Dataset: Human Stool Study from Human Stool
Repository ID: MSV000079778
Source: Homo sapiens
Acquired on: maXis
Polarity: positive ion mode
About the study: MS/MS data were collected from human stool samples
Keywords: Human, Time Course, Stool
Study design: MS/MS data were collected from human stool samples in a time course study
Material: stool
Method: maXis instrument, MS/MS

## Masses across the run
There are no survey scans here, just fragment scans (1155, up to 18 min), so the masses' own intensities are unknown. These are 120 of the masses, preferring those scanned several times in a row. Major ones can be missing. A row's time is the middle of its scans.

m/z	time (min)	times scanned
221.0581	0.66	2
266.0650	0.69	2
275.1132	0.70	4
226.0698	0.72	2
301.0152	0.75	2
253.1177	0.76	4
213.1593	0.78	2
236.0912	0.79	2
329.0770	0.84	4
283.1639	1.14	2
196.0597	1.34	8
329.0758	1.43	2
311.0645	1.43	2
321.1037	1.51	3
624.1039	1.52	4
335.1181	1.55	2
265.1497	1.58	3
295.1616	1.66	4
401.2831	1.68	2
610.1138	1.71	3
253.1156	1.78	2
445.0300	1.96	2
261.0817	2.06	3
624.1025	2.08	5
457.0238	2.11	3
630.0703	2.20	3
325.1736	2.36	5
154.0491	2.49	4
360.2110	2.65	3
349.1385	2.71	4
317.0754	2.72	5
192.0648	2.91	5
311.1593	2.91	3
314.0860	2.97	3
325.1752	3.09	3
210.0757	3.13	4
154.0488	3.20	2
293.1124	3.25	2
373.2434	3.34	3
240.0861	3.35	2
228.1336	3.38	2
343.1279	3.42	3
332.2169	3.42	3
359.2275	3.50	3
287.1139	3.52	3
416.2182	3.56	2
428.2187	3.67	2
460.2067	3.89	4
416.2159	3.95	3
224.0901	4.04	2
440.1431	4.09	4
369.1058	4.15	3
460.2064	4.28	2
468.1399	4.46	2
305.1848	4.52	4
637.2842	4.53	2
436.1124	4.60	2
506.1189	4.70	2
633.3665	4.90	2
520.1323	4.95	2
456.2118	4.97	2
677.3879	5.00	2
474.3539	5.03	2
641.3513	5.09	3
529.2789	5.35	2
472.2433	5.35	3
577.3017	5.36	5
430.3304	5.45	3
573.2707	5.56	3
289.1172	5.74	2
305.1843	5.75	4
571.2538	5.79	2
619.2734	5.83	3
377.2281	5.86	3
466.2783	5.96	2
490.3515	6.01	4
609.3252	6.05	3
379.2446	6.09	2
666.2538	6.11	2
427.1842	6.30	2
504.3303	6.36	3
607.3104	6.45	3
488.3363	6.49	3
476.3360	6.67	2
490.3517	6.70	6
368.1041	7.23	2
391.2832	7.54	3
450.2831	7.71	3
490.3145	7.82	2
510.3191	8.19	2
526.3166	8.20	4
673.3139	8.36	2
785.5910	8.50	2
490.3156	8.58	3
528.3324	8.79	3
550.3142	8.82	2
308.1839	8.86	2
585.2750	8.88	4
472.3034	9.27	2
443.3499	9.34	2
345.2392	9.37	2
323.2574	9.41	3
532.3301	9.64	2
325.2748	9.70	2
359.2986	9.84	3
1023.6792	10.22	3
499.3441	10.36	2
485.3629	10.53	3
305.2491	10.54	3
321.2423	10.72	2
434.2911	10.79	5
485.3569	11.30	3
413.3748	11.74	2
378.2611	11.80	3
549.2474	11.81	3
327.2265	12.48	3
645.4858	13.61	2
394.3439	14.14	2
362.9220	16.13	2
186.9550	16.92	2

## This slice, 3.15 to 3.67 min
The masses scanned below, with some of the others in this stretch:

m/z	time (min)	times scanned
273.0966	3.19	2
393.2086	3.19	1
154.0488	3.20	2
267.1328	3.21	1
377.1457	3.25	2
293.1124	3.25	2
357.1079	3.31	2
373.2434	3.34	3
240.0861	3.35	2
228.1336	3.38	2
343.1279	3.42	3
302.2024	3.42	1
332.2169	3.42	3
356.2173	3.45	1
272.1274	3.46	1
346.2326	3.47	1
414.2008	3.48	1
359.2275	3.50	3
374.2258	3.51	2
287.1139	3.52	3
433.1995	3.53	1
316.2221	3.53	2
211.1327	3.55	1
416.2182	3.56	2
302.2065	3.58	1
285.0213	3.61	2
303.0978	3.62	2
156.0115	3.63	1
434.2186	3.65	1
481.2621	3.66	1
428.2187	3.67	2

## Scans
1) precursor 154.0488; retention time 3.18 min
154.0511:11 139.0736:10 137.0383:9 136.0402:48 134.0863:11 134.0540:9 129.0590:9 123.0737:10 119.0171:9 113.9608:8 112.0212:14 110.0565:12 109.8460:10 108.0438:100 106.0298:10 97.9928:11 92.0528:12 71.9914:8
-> Ion C7H8NO3+, likely [M+H]+ of C7H7NO3; structure open.

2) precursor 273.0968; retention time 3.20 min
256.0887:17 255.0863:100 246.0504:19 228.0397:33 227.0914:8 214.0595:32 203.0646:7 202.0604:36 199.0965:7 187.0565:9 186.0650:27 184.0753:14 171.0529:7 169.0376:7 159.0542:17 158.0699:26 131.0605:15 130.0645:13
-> Ion C13H13N4O3+, likely [M+H]+ of C13H12N4O3; structure open. (p = 0.92).
Fragment ions:
130.0645: C9H8N+
131.0605: C8H7N2+
158.0699: C9H8N3+
159.0542: C9H7N2O+
171.0529: C10H7N2O+
184.0753: C12H10NO+ (CH3N3O2 lost)
186.0650: C10H8N3O+ (C3H5NO2 lost)
199.0965: C11H11N4+ (C2H2O3 lost)
202.0604: C10H8N3O2+ (C3H5NO lost)
214.0595: C11H8N3O2+ (C2H5NO lost)
227.0914: C12H11N4O+ (CH2O2 lost)
228.0397: C11H6N3O3+ (C2H7N lost)
255.0863: C13H11N4O2+ (H2O lost)

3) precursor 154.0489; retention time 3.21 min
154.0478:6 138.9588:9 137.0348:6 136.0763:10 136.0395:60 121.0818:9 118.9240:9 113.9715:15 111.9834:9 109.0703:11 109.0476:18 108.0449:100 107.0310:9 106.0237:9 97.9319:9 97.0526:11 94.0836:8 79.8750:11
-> Ion C7H8NO3+, likely [M+H]+ of C7H7NO3; structure open. This scan alone may not settle the call. (p = 0.85).
Fragment ions:
108.0449: C6H6NO+ (CH2O2 lost)
136.0395: C7H6NO2+ (H2O lost)
154.0478: C7H8NO3+ precursor

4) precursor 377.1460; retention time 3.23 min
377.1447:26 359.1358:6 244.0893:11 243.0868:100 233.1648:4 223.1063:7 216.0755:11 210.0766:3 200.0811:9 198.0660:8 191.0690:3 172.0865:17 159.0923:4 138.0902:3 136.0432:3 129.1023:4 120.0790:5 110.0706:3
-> Best structure, with high confidence: Riboflavin, Cc1cc2nc3c(=O)[nH]c(=O)nc-3n(CC(O)C(O)C(O)CO)c2cc1C (C17H20N4O6, [M+H]+). (p = 0.91).
Fragment ions:
120.0790: C8H10N+
172.0865: C10H10N3+
198.0660: C11H8N3O+
200.0811: C11H10N3O+
216.0755: C11H10N3O2+
223.1063: C11H15N2O3+
233.1648: C14H21N2O+
359.1358: C17H19N4O5+ (H2O lost)
377.1447: C17H21N4O6+ precursor
Ranked candidates for C17H20N4O6 [M+H]+:
91% Riboflavin, Cc1cc2nc3c(=O)[nH]c(=O)nc-3n(CC(O)C(O)C(O)CO)c2cc1C
9% not listed

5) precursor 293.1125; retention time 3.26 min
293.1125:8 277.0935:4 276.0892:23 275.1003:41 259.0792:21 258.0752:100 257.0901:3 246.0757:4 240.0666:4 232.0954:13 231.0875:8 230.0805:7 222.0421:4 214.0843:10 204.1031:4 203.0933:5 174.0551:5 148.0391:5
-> The ion is C14H17N2O5+. (p = 1.00).
Fragment ions:
148.0391: C8H6NO2+
174.0551: C10H8NO2+
214.0843: C13H12NO2+ (CH5NO3 lost)
230.0805: C13H12NO3+ (CH5NO2 lost)
232.0954: C13H14NO3+ (CH3NO2 lost)
258.0752: C14H12NO4+ (H2O + NH3 lost)
275.1003: C14H15N2O4+ (H2O lost)
293.1125: C14H17N2O5+ precursor

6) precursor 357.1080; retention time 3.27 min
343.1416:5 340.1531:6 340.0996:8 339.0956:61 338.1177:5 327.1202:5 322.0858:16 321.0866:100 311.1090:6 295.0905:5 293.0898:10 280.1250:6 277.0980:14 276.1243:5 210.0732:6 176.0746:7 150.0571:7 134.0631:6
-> Ion C18H17N2O6+, likely [M+H]+ of C18H16N2O6; structure open. (p = 0.90).
Fragment ions:
210.0732: C10H12NO4+
277.0980: C17H13N2O2+ (CH4O4 lost)
293.0898: C17H13N2O3+ (CH2O2 + H2O lost)
321.0866: C18H13N2O4+ (2 H2O lost)
339.0956: C18H15N2O5+ (H2O lost)
Ranked candidates for C18H16N2O6 [M+H]+:
6% minocromil, CCCc1c2nc(C(=O)O)cc(NC)c2cc2c(=O)cc(C(=O)O)oc12
3% CC1(C)C=Cc2cc(-c3c(C(=O)O)c(N)[nH]c(=O)c3C(=O)O)ccc2O1
3% CCCCc1cc2c(=O)cc(C(=O)O)[nH]c2c2c(=O)cc(C(=O)O)[nH]c12
88% not listed

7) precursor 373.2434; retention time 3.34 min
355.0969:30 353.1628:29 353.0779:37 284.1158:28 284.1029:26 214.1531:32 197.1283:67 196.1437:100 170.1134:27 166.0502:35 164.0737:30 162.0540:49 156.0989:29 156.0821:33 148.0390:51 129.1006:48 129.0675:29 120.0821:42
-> Ion C17H33N4O5+, likely [M+H]+ of C17H32N4O5; structure open. This scan alone may not settle the call. (p = 0.81).
Fragment ions:
129.1006: C6H13N2O+
148.0390: C8H6NO2+
162.0540: C9H8NO2+
166.0502: C8H8NO3+
196.1437: C10H18N3O+
197.1283: C10H17N2O2+
214.1531: C10H20N3O2+

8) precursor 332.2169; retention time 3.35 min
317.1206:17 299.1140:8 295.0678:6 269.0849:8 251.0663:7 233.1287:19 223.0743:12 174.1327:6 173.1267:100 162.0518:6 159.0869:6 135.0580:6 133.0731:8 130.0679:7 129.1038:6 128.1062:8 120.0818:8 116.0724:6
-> Ion C15H30N3O5+, likely [M+H]+ of C15H29N3O5; structure open. This scan alone may not settle the call. (p = 0.72).
Fragment ions:
128.1062: C7H14NO+
173.1267: C8H17N2O2+
233.1287: C13H17N2O2+
Ranked candidates for C15H29N3O5 [M+H]+:
11% Ser-Ile-Ile, CCC(C)C(NC(=O)C(NC(=O)C(N)CO)C(C)CC)C(=O)O
8% Ser-Leu-Leu, CC(C)CC(NC(=O)C(CC(C)C)NC(=O)C(N)CO)C(=O)O
6% Ser-Ile-Leu, CCC(C)C(NC(=O)C(N)CO)C(=O)NC(CC(C)C)C(=O)O
5% Thr-Val-Leu, CC(C)CC(NC(=O)C(NC(=O)C(N)C(C)O)C(C)C)C(=O)O
5% Thr-Val-Ile, CCC(C)C(NC(=O)C(NC(=O)C(N)C(C)O)C(C)C)C(=O)O
65% not listed

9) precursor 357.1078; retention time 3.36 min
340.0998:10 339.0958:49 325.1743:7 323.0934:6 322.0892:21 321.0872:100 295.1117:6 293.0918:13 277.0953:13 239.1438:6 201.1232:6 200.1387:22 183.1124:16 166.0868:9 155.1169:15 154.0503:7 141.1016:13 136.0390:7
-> Ion C18H17N2O6+, likely [M+H]+ of C18H16N2O6; structure open. (p = 0.90).
Fragment ions:
136.0390: C7H6NO2+
154.0503: C7H8NO3+
166.0868: C9H12NO2+
277.0953: C17H13N2O2+ (CH4O4 lost)
293.0918: C17H13N2O3+ (CH2O2 + H2O lost)
321.0872: C18H13N2O4+ (2 H2O lost)
339.0958: C18H15N2O5+ (H2O lost)
Ranked candidates for C18H16N2O6 [M+H]+:
6% minocromil, CCCc1c2nc(C(=O)O)cc(NC)c2cc2c(=O)cc(C(=O)O)oc12
3% CC1(C)C=Cc2cc(-c3c(C(=O)O)c(N)[nH]c(=O)c3C(=O)O)ccc2O1
3% CCCCc1cc2c(=O)cc(C(=O)O)[nH]c2c2c(=O)cc(C(=O)O)[nH]c12
88% not listed

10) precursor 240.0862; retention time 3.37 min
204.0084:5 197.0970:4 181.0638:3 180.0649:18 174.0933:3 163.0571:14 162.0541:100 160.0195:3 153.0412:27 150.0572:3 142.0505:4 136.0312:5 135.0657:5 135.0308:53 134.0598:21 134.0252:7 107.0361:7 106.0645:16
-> Ion C11H14NO5+, likely [M+H]+ of C11H13NO5; structure open. (p = 0.96).
Fragment ions:
106.0645: C7H8N+
134.0598: C8H8NO+
162.0541: C9H8NO2+ (C2H6O3 lost)
180.0649: C9H10NO3+ (C2H4O2 lost)

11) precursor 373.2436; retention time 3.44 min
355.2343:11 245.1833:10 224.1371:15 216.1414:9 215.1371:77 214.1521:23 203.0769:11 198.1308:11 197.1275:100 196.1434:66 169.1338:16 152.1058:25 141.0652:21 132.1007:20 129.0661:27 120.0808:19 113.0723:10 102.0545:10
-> [M+H]+ of C17H32N4O5; a weak lead is Gln-Ile-Leu, CCC(C)C(NC(=O)C(N)CCC(N)=O)C(=O)NC(CC(C)C)C(=O)O or something close to it. (p = 0.50).
Fragment ions:
102.0545: C4H8NO2+
120.0808: C8H10N+
129.0661: C5H9N2O2+
132.1007: C6H14NO2+
141.0652: C6H9N2O2+
152.1058: C9H14NO+
169.1338: C9H17N2O+
196.1434: C10H18N3O+
197.1275: C10H17N2O2+
203.0769: C6H11N4O4+
214.1521: C10H20N3O2+
215.1371: C10H19N2O3+
224.1371: C11H18N3O2+
245.1833: C12H25N2O3+
355.2343: C17H31N4O4+ (H2O lost)

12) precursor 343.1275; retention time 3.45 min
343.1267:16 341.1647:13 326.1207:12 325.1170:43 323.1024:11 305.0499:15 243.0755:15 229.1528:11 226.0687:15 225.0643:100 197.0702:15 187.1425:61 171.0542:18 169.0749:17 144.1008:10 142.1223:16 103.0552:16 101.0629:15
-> Neutral losses: H2O to 325.1170, C6H10O4 to 197.0702. No confident formula. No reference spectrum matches.

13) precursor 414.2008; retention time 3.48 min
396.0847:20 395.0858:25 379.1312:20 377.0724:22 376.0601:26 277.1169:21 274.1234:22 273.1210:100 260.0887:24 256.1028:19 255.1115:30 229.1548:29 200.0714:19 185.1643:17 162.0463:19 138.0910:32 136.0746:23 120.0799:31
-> Candidate ion formulas, none certain: C22H28N3O5+ 0.16. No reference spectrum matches.

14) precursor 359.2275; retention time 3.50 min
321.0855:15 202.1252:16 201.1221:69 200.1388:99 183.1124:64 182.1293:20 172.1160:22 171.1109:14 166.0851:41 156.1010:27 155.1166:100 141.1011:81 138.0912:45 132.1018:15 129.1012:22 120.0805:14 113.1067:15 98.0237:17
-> [M+H]+ of C16H30N4O5; a weak lead is Asn-Ile-Leu, CCC(C)C(NC(=O)C(N)CC(N)=O)C(=O)NC(CC(C)C)C(=O)O or something close to it. (p = 0.51). Likely class: Polypeptides.
Fragment ions:
98.0237: C4H4NO2+
113.1067: C6H13N2+
120.0805: C8H10N+
129.1012: C6H13N2O+
132.1018: C6H14NO2+
138.0912: C8H12NO+
141.1011: C7H13N2O+
155.1166: C8H15N2O+
156.1010: C8H14NO2+
166.0851: C9H12NO2+
171.1109: C8H15N2O2+
183.1124: C9H15N2O2+
200.1388: C9H18N3O2+
201.1221: C9H17N2O3+

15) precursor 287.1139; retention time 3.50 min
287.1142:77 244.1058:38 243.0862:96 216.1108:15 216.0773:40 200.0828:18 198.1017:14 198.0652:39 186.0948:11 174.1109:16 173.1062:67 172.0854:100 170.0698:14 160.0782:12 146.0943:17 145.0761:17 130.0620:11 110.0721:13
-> Likely 10-(2-hydroxyethyl)-7,8-dimethylbenzo[g]pteridine-2,4-dione, Cc1cc2nc3c(=O)[nH]c(=O)nc-3n(CCO)c2cc1C (C14H14N4O3, [M+H]+). (p = 0.75).
Fragment ions:
145.0761: C9H9N2+
146.0943: C10H12N+
170.0698: C10H8N3+
172.0854: C10H10N3+
173.1062: C11H13N2+
198.0652: C11H8N3O+ (C3H7NO2 lost)
198.1017: C12H12N3+ (C2H3NO3 lost)
216.1108: C12H14N3O+ (C2HNO2 lost)
243.0862: C12H11N4O2+ (C2H4O lost)
244.1058: C13H14N3O2+ (HNCO lost)
287.1142: C14H15N4O3+ precursor
Ranked candidates for C14H14N4O3 [M+H]+:
75% 10-(2-hydroxyethyl)-7,8-dimethylbenzo[g]pteridine-2,4-dione, Cc1cc2nc3c(=O)[nH]c(=O)nc-3n(CCO)c2cc1C
25% not listed

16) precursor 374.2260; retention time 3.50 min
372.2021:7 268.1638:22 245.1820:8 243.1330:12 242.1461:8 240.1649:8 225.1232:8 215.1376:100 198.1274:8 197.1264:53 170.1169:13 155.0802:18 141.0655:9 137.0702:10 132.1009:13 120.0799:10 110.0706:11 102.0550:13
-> Ion C17H32N3O6+, likely [M+H]+ of C17H31N3O6; structure open. (p = 0.84).
Fragment ions:
102.0550: C4H8NO2+
110.0706: C5H8N3+
120.0799: C8H10N+
132.1009: C6H14NO2+
137.0702: C7H9N2O+
141.0655: C6H9N2O2+
155.0802: C7H11N2O2+
170.1169: C9H16NO2+
197.1264: C10H17N2O2+
215.1376: C10H19N2O3+
225.1232: C11H17N2O3+
243.1330: C11H19N2O4+
268.1638: C13H22N3O3+

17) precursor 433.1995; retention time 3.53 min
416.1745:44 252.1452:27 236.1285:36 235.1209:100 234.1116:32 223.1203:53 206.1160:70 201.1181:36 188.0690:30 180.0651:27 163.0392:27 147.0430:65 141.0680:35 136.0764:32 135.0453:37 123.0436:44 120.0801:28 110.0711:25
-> Neutral losses: NH3 to 416.1745. By mass alone: 120.0801 C8H10N+. Candidate ion formulas, none certain: C19H33N2O7S+ 0.18. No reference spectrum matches.

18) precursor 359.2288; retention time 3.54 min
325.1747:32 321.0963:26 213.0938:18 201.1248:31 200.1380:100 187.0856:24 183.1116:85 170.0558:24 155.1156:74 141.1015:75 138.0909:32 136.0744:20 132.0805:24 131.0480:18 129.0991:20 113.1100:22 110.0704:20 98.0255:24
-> [M+H]+ of C16H30N4O5; a weak lead is Asn-Ile-Leu, CCC(C)C(NC(=O)C(N)CC(N)=O)C(=O)NC(CC(C)C)C(=O)O or something close to it. This scan alone may not settle the call. (p = 0.51).
Fragment ions:
110.0704: C5H8N3+
131.0480: C9H7O+
132.0805: C9H10N+
136.0744: C8H10NO+
138.0909: C8H12NO+
141.1015: C7H13N2O+
155.1156: C8H15N2O+
170.0558: C6H8N3O3+
183.1116: C9H15N2O2+
187.0856: C11H11N2O+
200.1380: C9H18N3O2+
201.1248: C14H17O+

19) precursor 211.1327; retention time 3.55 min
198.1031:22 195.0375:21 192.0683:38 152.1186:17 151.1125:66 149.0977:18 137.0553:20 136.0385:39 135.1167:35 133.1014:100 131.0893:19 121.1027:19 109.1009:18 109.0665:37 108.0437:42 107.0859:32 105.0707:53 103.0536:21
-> The ion is C12H19O3+. Much of the strong signal is not assigned to this ion.

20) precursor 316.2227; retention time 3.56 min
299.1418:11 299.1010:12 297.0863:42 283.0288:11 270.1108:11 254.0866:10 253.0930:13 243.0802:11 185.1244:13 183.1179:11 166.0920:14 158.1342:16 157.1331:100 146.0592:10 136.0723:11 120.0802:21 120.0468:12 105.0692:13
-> Tentative composition C20H30NO2+. This scan alone may not settle the call. Much of the strong signal is not assigned to this ion.

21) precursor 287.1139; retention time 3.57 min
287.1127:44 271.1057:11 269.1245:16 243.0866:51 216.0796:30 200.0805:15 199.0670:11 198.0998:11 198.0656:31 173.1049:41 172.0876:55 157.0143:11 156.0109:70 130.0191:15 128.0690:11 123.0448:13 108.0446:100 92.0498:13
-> The ion is C14H15N4O3+. (p = 0.93).
Fragment ions:
92.0498: C6H6N+
108.0446: C6H6NO+
123.0448: C7H7O2+
128.0690: C6H10NO2+
173.1049: C11H13N2+
198.0656: C11H8N3O+ (C3H7NO2 lost)
198.0998: C12H12N3+ (C2H3NO3 lost)
200.0805: C11H10N3O+ (C3H5NO2 lost)
243.0866: C12H11N4O2+ (C2H4O lost)
287.1127: C14H15N4O3+ precursor

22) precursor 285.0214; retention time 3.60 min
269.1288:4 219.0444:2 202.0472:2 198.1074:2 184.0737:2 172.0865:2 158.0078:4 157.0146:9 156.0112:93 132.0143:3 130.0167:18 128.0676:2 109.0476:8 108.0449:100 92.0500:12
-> Likely Sulfachloropyridazine, Nc1ccc(S(=O)(=O)Nc2ccc(Cl)nn2)cc1 (C10H9ClN4O2S, [M+H]+). (p = 0.88).
Fragment ions:
92.0500: C6H6N+
108.0449: C6H6NO+
130.0167: C4H5ClN3+
156.0112: C6H6NO2S+
Ranked candidates for C10H9ClN4O2S [M+H]+:
88% Sulfachloropyridazine, Nc1ccc(S(=O)(=O)Nc2ccc(Cl)nn2)cc1
4% Sulfaclozine, Nc1ccc(S(=O)(=O)Nc2cncc(Cl)n2)cc1
8% not listed

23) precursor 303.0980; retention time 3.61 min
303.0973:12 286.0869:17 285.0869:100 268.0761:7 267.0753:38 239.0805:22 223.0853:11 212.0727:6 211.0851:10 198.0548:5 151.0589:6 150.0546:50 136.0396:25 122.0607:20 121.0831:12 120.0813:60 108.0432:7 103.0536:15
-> Ion C15H15N2O5+, likely [M+H]+ of C15H14N2O5; structure open. (p = 0.84).
Fragment ions:
103.0536: C8H7+
108.0432: C6H6NO+
120.0813: C8H10N+
122.0607: C7H8NO+
136.0396: C7H6NO2+
150.0546: C8H8NO2+
198.0548: C12H8NO2+
211.0851: C13H11N2O+ (C2H4O4 lost)
223.0853: C14H11N2O+ (CH4O4 lost)
239.0805: C14H11N2O2+ (CH2O2 + H2O lost)
267.0753: C15H11N2O3+ (2 H2O lost)
285.0869: C15H13N2O4+ (H2O lost)
303.0973: C15H15N2O5+ precursor

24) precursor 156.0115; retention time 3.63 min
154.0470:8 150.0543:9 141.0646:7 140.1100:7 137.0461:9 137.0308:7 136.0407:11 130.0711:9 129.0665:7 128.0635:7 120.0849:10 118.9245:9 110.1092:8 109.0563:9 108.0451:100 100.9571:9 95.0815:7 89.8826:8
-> Candidate ion formulas, none certain: C6H6NO2S+ 0.11. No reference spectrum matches.

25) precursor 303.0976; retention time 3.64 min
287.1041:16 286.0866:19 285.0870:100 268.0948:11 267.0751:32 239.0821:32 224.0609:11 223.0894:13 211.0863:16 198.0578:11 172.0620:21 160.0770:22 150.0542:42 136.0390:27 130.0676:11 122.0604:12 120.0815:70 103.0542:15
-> Ion C15H15N2O5+, likely [M+H]+ of C15H14N2O5; structure open. (p = 0.82).
Fragment ions:
103.0542: C8H7+
120.0815: C8H10N+
122.0604: C7H8NO+
136.0390: C7H6NO2+
150.0542: C8H8NO2+
211.0863: C13H11N2O+ (C2H4O4 lost)
239.0821: C14H11N2O2+ (CH2O2 + H2O lost)
267.0751: C15H11N2O3+ (2 H2O lost)
285.0870: C15H13N2O4+ (H2O lost)

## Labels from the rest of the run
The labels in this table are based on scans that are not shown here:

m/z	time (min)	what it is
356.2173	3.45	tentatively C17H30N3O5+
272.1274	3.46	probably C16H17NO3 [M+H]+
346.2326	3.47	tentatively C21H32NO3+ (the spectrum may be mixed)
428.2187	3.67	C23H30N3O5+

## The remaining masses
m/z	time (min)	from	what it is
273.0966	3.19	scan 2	probably C13H12N4O3 [M+H]+
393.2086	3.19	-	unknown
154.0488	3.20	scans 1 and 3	probably C7H7NO3 [M+H]+
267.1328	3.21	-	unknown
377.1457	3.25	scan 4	Riboflavin, C17H20N4O6 [M+H]+
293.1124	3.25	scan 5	C14H17N2O5+
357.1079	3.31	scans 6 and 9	probably C18H16N2O6 [M+H]+
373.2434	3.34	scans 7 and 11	tentatively Gln-Ile-Leu or an isomer, C17H32N4O5 [M+H]+
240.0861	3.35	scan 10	probably C11H13NO5 [M+H]+
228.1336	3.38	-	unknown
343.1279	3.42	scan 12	unknown
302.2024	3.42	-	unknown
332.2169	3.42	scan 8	probably C15H29N3O5 [M+H]+
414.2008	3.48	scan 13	unknown
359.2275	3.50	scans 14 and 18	tentatively Asn-Ile-Leu or an isomer, C16H30N4O5 [M+H]+
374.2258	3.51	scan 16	probably C17H31N3O6 [M+H]+
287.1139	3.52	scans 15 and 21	likely 10-(2-hydroxyethyl)-7,8-dimethylbenzo[g]pteridine-2,4-dione, C14H14N4O3 [M+H]+
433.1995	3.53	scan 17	unknown
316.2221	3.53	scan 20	tentatively C20H30NO2+ (the spectrum may be mixed)
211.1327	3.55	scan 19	probably C12H19O3+ (the spectrum may be mixed)
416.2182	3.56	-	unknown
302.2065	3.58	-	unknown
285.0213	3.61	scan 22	likely Sulfachloropyridazine, C10H9ClN4O2S [M+H]+, often an added standard
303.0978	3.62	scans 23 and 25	probably C15H14N2O5 [M+H]+
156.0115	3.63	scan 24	unknown
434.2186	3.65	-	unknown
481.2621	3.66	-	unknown